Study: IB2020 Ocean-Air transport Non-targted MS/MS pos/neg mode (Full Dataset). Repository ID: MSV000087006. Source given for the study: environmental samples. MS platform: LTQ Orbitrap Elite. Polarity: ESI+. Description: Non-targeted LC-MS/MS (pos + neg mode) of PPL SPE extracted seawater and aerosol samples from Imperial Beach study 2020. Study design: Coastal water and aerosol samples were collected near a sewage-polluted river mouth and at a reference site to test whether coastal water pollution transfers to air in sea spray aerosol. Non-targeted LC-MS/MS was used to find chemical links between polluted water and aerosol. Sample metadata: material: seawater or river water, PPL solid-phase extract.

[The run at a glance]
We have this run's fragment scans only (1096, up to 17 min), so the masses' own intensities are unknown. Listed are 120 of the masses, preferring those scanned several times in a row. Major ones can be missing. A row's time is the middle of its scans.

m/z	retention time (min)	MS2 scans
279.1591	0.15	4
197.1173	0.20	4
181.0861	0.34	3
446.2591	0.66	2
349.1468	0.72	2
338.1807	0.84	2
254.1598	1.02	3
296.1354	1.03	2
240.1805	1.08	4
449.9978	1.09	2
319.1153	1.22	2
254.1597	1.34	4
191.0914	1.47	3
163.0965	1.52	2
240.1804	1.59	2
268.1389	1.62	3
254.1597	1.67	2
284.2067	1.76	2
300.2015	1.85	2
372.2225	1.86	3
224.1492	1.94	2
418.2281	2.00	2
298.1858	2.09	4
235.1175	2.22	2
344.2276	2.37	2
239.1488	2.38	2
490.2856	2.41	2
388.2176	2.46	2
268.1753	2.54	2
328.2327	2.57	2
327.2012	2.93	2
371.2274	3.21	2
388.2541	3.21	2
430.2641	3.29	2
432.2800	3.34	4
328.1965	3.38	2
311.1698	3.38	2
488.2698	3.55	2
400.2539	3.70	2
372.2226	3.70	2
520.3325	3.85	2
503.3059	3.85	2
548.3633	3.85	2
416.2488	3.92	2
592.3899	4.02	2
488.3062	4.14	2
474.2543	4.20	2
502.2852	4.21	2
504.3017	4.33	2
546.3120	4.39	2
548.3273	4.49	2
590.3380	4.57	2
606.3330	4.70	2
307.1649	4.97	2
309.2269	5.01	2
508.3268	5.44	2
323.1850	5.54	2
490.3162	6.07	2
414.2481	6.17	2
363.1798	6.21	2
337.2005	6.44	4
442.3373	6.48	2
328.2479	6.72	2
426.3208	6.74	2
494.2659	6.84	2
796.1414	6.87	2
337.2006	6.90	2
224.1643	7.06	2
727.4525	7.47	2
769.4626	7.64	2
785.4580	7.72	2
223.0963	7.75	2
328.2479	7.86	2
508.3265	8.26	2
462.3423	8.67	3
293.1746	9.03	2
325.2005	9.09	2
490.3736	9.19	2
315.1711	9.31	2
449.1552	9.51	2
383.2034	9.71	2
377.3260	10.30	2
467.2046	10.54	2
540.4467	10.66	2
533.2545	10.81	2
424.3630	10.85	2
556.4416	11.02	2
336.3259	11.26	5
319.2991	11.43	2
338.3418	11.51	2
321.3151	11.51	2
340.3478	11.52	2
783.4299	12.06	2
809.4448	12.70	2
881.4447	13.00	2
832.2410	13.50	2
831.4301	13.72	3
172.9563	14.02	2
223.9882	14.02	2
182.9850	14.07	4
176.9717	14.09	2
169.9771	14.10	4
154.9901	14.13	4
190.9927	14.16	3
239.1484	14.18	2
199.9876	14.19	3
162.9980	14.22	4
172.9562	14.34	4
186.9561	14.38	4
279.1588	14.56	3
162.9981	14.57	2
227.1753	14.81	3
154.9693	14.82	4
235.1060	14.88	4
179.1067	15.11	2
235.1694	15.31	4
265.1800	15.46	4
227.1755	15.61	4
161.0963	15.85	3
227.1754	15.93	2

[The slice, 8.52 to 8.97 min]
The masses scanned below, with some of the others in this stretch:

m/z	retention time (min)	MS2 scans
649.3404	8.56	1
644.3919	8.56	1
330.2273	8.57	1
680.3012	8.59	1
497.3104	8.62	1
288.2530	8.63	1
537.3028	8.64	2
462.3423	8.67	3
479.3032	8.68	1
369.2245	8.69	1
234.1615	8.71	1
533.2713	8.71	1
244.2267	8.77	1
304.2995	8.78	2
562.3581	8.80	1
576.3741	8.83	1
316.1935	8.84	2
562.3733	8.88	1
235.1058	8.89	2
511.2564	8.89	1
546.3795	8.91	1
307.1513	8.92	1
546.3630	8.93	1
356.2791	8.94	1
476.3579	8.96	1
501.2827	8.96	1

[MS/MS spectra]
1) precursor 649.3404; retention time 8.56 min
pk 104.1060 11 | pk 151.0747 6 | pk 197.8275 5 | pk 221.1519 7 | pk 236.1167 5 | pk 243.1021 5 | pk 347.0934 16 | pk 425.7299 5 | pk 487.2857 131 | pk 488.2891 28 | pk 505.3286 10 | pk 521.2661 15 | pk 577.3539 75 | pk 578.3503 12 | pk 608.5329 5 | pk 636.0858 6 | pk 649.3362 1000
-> Likely formula C29H54O14 ([M+Na]+, ion C29H54NaO14+). Class: Glycerolipids.
Annotated peaks:
m/z 649.3362 C29H54NaO14+ precursor
m/z 487.2857 C23H44NaO9+
m/z 347.0934 C12H20NaO10+
m/z 221.1519 C14H21O2+
m/z 151.0747 C9H11O2+

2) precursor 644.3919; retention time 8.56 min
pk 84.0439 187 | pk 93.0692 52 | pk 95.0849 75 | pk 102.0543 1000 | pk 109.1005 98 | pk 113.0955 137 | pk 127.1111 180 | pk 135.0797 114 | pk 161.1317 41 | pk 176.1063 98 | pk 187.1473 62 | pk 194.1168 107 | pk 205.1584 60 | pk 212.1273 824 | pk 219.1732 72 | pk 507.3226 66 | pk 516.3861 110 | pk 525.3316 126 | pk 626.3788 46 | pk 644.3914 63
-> Formula candidates: C33H59NO9P+, score 0.90. If right, neutral C33H58NO9P, [M+H]+. Under C33H59NO9P+: fragments: 626.3788 C33H57NO8P+, 525.3316 C29H50O6P+, 219.1732 C15H23O+, 212.1273 C11H18NO3+, 205.1584 C14H21O+, 194.1168 C11H16NO2+, 187.1473 C14H19+, 176.1063 C11H14NO+, 161.1317 C12H17+, 135.0797 C9H11O+, 127.1111 C8H15O+, 113.0955 C7H13O+, 109.1005 C8H13+, 102.0543 C4H8NO2+, 95.0849 C7H11+, 93.0692 C7H9+, 84.0439 C4H6NO+.

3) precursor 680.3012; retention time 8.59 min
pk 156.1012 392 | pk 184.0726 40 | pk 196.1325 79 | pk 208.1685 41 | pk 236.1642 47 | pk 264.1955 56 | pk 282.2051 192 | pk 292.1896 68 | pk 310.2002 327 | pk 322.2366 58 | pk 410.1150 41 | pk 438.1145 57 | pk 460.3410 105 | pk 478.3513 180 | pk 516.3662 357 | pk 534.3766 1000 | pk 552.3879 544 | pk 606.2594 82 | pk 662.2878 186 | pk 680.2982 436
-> Mass differences fit H2O to 662.2878. Fragments with one fitting formula: 156.1012 C8H14NO2+.

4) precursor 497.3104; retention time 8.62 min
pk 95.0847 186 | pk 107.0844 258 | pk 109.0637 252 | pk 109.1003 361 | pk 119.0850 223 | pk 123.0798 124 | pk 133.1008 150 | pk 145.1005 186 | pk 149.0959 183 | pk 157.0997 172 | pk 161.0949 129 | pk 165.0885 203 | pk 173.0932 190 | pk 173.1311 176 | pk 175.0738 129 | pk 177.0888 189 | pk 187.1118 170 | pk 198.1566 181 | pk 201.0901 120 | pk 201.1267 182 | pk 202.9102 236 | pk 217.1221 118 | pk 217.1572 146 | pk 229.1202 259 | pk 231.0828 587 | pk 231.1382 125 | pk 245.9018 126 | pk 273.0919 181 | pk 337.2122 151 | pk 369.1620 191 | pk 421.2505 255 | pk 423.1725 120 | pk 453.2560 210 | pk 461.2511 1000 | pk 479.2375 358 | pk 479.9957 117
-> Tentative composition C27H45O8+. This scan alone may not settle the call.

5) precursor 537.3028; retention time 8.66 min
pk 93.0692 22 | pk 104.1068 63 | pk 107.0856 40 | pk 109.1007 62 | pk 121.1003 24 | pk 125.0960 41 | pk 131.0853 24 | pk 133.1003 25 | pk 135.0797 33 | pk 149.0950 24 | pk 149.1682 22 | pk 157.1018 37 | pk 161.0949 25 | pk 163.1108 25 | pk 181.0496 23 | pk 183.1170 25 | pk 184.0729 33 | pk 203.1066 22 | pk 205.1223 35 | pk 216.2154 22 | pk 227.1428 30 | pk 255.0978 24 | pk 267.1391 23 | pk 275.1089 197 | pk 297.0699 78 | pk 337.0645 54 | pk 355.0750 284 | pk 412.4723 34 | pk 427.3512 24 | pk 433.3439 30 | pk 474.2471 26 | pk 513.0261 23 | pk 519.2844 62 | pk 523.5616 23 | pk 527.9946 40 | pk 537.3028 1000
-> Ion formula C27H46NaO9+; adduct and structure open. This scan alone may not settle the call.

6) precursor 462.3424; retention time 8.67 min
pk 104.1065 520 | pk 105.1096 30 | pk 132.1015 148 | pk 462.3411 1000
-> Tentatively LDGCC 14:0, CCCCCCCCCCCCCC(=O)OCC(O)COC(OCC[N+](C)(C)C)C(=O)[O-] or a related isomer (C24H47NO7, [M+H]+).
Annotated peaks:
m/z 462.3411 C24H48NO7+ precursor
m/z 132.1015 C6H14NO2+
m/z 104.1065 C5H14NO+

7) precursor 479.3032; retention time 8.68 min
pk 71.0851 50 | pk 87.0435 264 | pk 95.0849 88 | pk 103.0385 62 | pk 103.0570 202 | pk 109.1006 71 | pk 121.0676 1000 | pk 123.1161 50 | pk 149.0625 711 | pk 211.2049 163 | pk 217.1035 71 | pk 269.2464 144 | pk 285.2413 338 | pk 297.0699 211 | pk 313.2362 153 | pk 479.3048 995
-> Formula candidates: C24H47O7S+, score 0.77. If right, neutral C24H46O7S, [M+H]+. Under C24H47O7S+: peaks explained: 313.2362 C18H33O4+, 285.2413 C17H33O3+, 269.2464 C17H33O2+, 217.1035 C14H17S+, 211.2049 C14H27O+, 149.0625 C6H13O2S+, 123.1161 C9H15+, 121.0676 C5H13OS+, 109.1006 C8H13+, 103.0570 C5H11S+, 103.0385 C4H7O3+, 95.0849 C7H11+, 87.0435 C4H7O2+, 71.0851 C5H11+.

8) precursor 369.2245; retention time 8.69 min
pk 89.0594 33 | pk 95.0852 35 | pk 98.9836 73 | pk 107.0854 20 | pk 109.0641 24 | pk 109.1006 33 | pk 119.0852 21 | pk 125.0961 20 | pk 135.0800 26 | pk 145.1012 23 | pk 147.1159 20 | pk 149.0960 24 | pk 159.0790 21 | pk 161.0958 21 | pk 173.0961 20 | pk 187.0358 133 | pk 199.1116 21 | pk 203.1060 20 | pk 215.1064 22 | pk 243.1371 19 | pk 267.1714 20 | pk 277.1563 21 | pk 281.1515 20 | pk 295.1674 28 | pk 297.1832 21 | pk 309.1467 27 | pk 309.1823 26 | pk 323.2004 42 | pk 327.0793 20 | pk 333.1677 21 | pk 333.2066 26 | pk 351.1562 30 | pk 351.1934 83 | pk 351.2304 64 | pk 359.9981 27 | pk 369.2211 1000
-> Tentative composition C18H34NaO6+. This spectrum alone may not be enough to confirm it.
Annotated peaks:
m/z 369.2211 C18H34NaO6+ precursor
m/z 199.1116 C14H15O+
m/z 173.0961 C12H13O+
m/z 161.0958 C11H13O+
m/z 159.0790 C11H11O+
m/z 149.0960 C10H13O+
m/z 147.1159 C11H15+
m/z 145.1012 C11H13+
m/z 135.0800 C9H11O+
m/z 125.0961 C8H13O+
m/z 119.0852 C9H11+
m/z 109.1006 C8H13+
m/z 109.0641 C7H9O+
m/z 107.0854 C8H11+
m/z 95.0852 C7H11+
m/z 89.0594 C4H9O2+
Structure candidates for C18H34O6 [M+Na]+, most likely first:
Phloionic acid, O=C(O)CCCCCCCC(O)C(O)CCCCCCCC(=O)O, p=15%
something else, p=85%

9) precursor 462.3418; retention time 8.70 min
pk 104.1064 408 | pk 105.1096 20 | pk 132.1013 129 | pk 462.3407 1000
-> Tentatively LDGCC 14:0, CCCCCCCCCCCCCC(=O)OCC(O)COC(OCC[N+](C)(C)C)C(=O)[O-] or a related isomer (C24H47NO7, [M+H]+).
Annotated peaks:
m/z 462.3407 C24H48NO7+ precursor
m/z 132.1013 C6H14NO2+
m/z 104.1064 C5H14NO+

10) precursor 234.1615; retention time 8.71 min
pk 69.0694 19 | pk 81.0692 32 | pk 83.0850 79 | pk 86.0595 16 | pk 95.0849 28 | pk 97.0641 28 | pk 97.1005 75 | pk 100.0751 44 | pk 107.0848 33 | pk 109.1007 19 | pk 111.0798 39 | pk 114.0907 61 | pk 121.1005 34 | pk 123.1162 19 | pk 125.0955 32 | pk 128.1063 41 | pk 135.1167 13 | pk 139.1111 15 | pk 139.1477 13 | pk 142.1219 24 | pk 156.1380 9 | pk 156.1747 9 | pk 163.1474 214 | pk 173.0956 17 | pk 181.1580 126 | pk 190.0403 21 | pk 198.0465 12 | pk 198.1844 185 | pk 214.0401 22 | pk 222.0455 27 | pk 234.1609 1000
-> Tentative composition C12H25ClNO+.
Annotated peaks:
m/z 234.1609 C12H25ClNO+ precursor
m/z 198.1844 C12H24NO+
m/z 156.1747 C10H22N+
m/z 156.1380 C9H18NO+
m/z 142.1219 C8H16NO+
m/z 139.1477 C10H19+
m/z 128.1063 C7H14NO+
m/z 125.0955 C8H13O+
m/z 123.1162 C9H15+
m/z 121.1005 C9H13+
m/z 114.0907 C6H12NO+
m/z 111.0798 C7H11O+
m/z 109.1007 C8H13+
m/z 107.0848 C8H11+
m/z 100.0751 C5H10NO+
m/z 97.1005 C7H13+
m/z 97.0641 C6H9O+
m/z 95.0849 C7H11+
m/z 86.0595 C4H8NO+
m/z 83.0850 C6H11+
m/z 81.0692 C6H9+
m/z 69.0694 C5H9+

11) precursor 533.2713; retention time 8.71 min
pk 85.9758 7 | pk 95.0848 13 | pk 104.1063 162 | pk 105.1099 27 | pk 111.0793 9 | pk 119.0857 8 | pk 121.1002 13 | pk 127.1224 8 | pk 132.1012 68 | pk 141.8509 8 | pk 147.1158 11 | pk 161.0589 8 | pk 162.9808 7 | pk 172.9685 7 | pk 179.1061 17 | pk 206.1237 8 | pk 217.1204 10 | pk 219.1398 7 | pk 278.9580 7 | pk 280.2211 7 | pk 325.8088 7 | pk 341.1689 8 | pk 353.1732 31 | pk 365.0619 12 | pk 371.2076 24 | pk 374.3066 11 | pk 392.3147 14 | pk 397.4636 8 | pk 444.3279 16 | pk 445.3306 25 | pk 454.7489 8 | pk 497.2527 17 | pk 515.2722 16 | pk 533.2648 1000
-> Fragments with one fitting formula: 147.1158 C11H15+, 132.1012 C6H14NO2+, 121.1002 C9H13+, 104.1063 C5H14NO+, 95.0848 C7H11+. Commonly read as 104.1063 (choline), though other structures fit.

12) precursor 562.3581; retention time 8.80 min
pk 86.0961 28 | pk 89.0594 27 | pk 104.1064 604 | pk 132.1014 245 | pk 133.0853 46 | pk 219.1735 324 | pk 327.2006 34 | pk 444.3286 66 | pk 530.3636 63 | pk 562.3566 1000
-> Formula candidates: C28H52NO10+, score 0.75. Under C28H52NO10+: peaks explained: 444.3286 C24H46NO6+, 327.2006 C14H31O8+, 219.1735 C15H23O+, 133.0853 C6H13O3+, 89.0594 C4H9O2+.

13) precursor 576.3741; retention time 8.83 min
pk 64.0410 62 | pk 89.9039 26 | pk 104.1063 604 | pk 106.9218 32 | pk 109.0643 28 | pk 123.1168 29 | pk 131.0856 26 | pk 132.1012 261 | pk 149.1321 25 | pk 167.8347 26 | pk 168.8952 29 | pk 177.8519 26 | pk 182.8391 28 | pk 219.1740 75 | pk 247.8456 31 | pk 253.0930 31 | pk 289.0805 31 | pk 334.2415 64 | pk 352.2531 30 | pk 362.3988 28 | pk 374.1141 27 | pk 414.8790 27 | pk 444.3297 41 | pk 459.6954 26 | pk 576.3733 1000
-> Tentative composition C29H54NO10+. Another ion of the same compound would help confirm this.
Annotated peaks:
m/z 576.3733 C29H54NO10+ precursor
m/z 444.3297 C24H46NO6+
m/z 219.1740 C15H23O+
m/z 149.1321 C11H17+
m/z 131.0856 C10H11+
m/z 123.1168 C9H15+
m/z 109.0643 C7H9O+

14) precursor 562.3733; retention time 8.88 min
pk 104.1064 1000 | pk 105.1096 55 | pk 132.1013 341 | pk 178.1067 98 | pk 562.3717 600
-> Tentatively LDGCC 22:6, CCC=CCC=CCC=CCC=CCC=CCC=CCCC(=O)OCC(O)COC(OCC[N+](C)(C)C)C(=O)[O-] or a related isomer (C32H51NO7, [M+H]+).
Annotated peaks:
m/z 562.3717 C32H52NO7+ precursor
m/z 178.1067 C7H16NO4+
m/z 132.1013 C6H14NO2+
m/z 104.1064 C5H14NO+

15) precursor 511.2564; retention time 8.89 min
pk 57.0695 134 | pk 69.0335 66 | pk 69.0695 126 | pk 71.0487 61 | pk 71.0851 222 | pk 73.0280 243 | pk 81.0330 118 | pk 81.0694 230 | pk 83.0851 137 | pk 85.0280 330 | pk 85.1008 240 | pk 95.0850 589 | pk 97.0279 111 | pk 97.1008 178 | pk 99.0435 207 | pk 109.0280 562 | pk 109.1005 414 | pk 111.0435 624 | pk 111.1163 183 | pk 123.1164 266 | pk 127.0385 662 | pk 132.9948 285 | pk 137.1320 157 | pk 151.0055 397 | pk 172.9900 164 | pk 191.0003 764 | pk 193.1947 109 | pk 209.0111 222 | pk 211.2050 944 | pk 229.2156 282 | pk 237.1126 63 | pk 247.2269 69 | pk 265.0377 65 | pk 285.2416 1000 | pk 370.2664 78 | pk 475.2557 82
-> Tentatively the lipid SQMG 14:0 (C23H44O11S, [M+H-H2O]+).
Annotated peaks:
m/z 285.2416 C17H33O3+
m/z 229.2156 C14H29O2+
m/z 211.2050 C14H27O+
m/z 209.0111 C6H9O6S+
m/z 193.1947 C14H25+
m/z 191.0003 C6H7O5S+
m/z 172.9900 C6H5O4S+
m/z 151.0055 C4H7O4S+
m/z 137.1320 C10H17+
m/z 132.9948 C4H5O3S+
m/z 127.0385 C6H7O3+
m/z 123.1164 C9H15+
m/z 111.1163 C8H15+
m/z 111.0435 C6H7O2+
m/z 109.1005 C8H13+
m/z 109.0280 C6H5O2+
m/z 99.0435 C5H7O2+
m/z 97.1008 C7H13+
m/z 97.0279 C5H5O2+
m/z 95.0850 C7H11+
m/z 85.1008 C6H13+
m/z 85.0280 C4H5O2+
m/z 83.0851 C6H11+
m/z 81.0694 C6H9+
m/z 81.0330 C5H5O+
m/z 73.0280 C3H5O2+
m/z 71.0851 C5H11+
m/z 71.0487 C4H7O+
m/z 69.0695 C5H9+
m/z 69.0335 C4H5O+
m/z 57.0695 C4H9+

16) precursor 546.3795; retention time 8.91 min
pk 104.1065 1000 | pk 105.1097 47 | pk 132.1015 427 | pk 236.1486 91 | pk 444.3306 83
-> Tentatively the lipid LDGTS 22:6 (C32H51NO6, [M+H]+). This scan alone may not settle the call.
Annotated peaks:
m/z 444.3306 C24H46NO6+
m/z 236.1486 C10H22NO5+
m/z 132.1015 C6H14NO2+
m/z 104.1065 C5H14NO+

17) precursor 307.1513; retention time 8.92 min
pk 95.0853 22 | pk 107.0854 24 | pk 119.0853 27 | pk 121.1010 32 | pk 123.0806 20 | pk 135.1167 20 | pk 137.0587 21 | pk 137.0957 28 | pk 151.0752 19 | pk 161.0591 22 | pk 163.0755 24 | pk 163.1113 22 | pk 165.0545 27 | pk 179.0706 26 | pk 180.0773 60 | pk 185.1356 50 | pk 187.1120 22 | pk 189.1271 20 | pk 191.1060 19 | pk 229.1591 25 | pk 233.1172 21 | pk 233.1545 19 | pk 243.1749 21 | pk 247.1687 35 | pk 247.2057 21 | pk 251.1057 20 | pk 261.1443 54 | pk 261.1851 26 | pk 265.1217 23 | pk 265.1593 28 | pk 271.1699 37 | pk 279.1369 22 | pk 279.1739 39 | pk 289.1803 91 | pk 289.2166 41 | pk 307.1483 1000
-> Mass differences fit CH2O2 to 261.1443. Fragments with one fitting formula: 163.1113 C11H15O+, 137.0957 C9H13O+, 121.1010 C9H13+, 119.0853 C9H11+, 107.0854 C8H11+, 95.0853 C7H11+.

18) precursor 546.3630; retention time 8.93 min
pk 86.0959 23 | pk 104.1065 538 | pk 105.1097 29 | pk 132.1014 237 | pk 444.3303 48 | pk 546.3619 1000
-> Formula candidates: C28H52NO9+, score 0.80. Under C28H52NO9+: assigned product ions: 444.3303 C24H46NO6+, 132.1014 C6H14NO2+, 104.1065 C5H14NO+, 86.0959 C5H12N+.

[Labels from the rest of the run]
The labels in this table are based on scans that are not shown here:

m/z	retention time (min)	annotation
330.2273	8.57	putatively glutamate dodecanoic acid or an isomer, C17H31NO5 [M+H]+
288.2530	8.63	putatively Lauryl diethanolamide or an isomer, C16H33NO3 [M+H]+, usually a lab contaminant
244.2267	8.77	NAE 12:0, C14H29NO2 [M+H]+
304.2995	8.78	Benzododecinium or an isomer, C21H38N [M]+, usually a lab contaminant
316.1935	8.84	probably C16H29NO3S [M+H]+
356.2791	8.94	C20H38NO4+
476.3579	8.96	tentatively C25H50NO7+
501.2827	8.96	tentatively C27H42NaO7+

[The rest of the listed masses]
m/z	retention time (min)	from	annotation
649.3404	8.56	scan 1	probably C29H54O14 [M+Na]+
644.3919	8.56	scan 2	no label
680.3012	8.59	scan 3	no label
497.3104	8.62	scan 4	tentatively C27H45O8+
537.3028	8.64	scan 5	probably C27H46NaO9+
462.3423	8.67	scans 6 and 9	tentatively LDGCC 14:0 or an isomer, C24H47NO7 [M+H]+
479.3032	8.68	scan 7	no label
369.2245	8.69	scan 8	tentatively C18H34NaO6+
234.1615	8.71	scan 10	tentatively C12H25ClNO+
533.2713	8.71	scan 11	no label
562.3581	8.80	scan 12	no label
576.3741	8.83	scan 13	tentatively C29H54NO10+
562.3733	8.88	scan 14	tentatively LDGCC 22:6 or an isomer, C32H51NO7 [M+H]+
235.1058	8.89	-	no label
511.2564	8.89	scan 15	tentatively SQMG 14:0, C23H44O11S [M+H-H2O]+
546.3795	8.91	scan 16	tentatively LDGTS 22:6, C32H51NO6 [M+H]+
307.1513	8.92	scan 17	no label
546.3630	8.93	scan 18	no label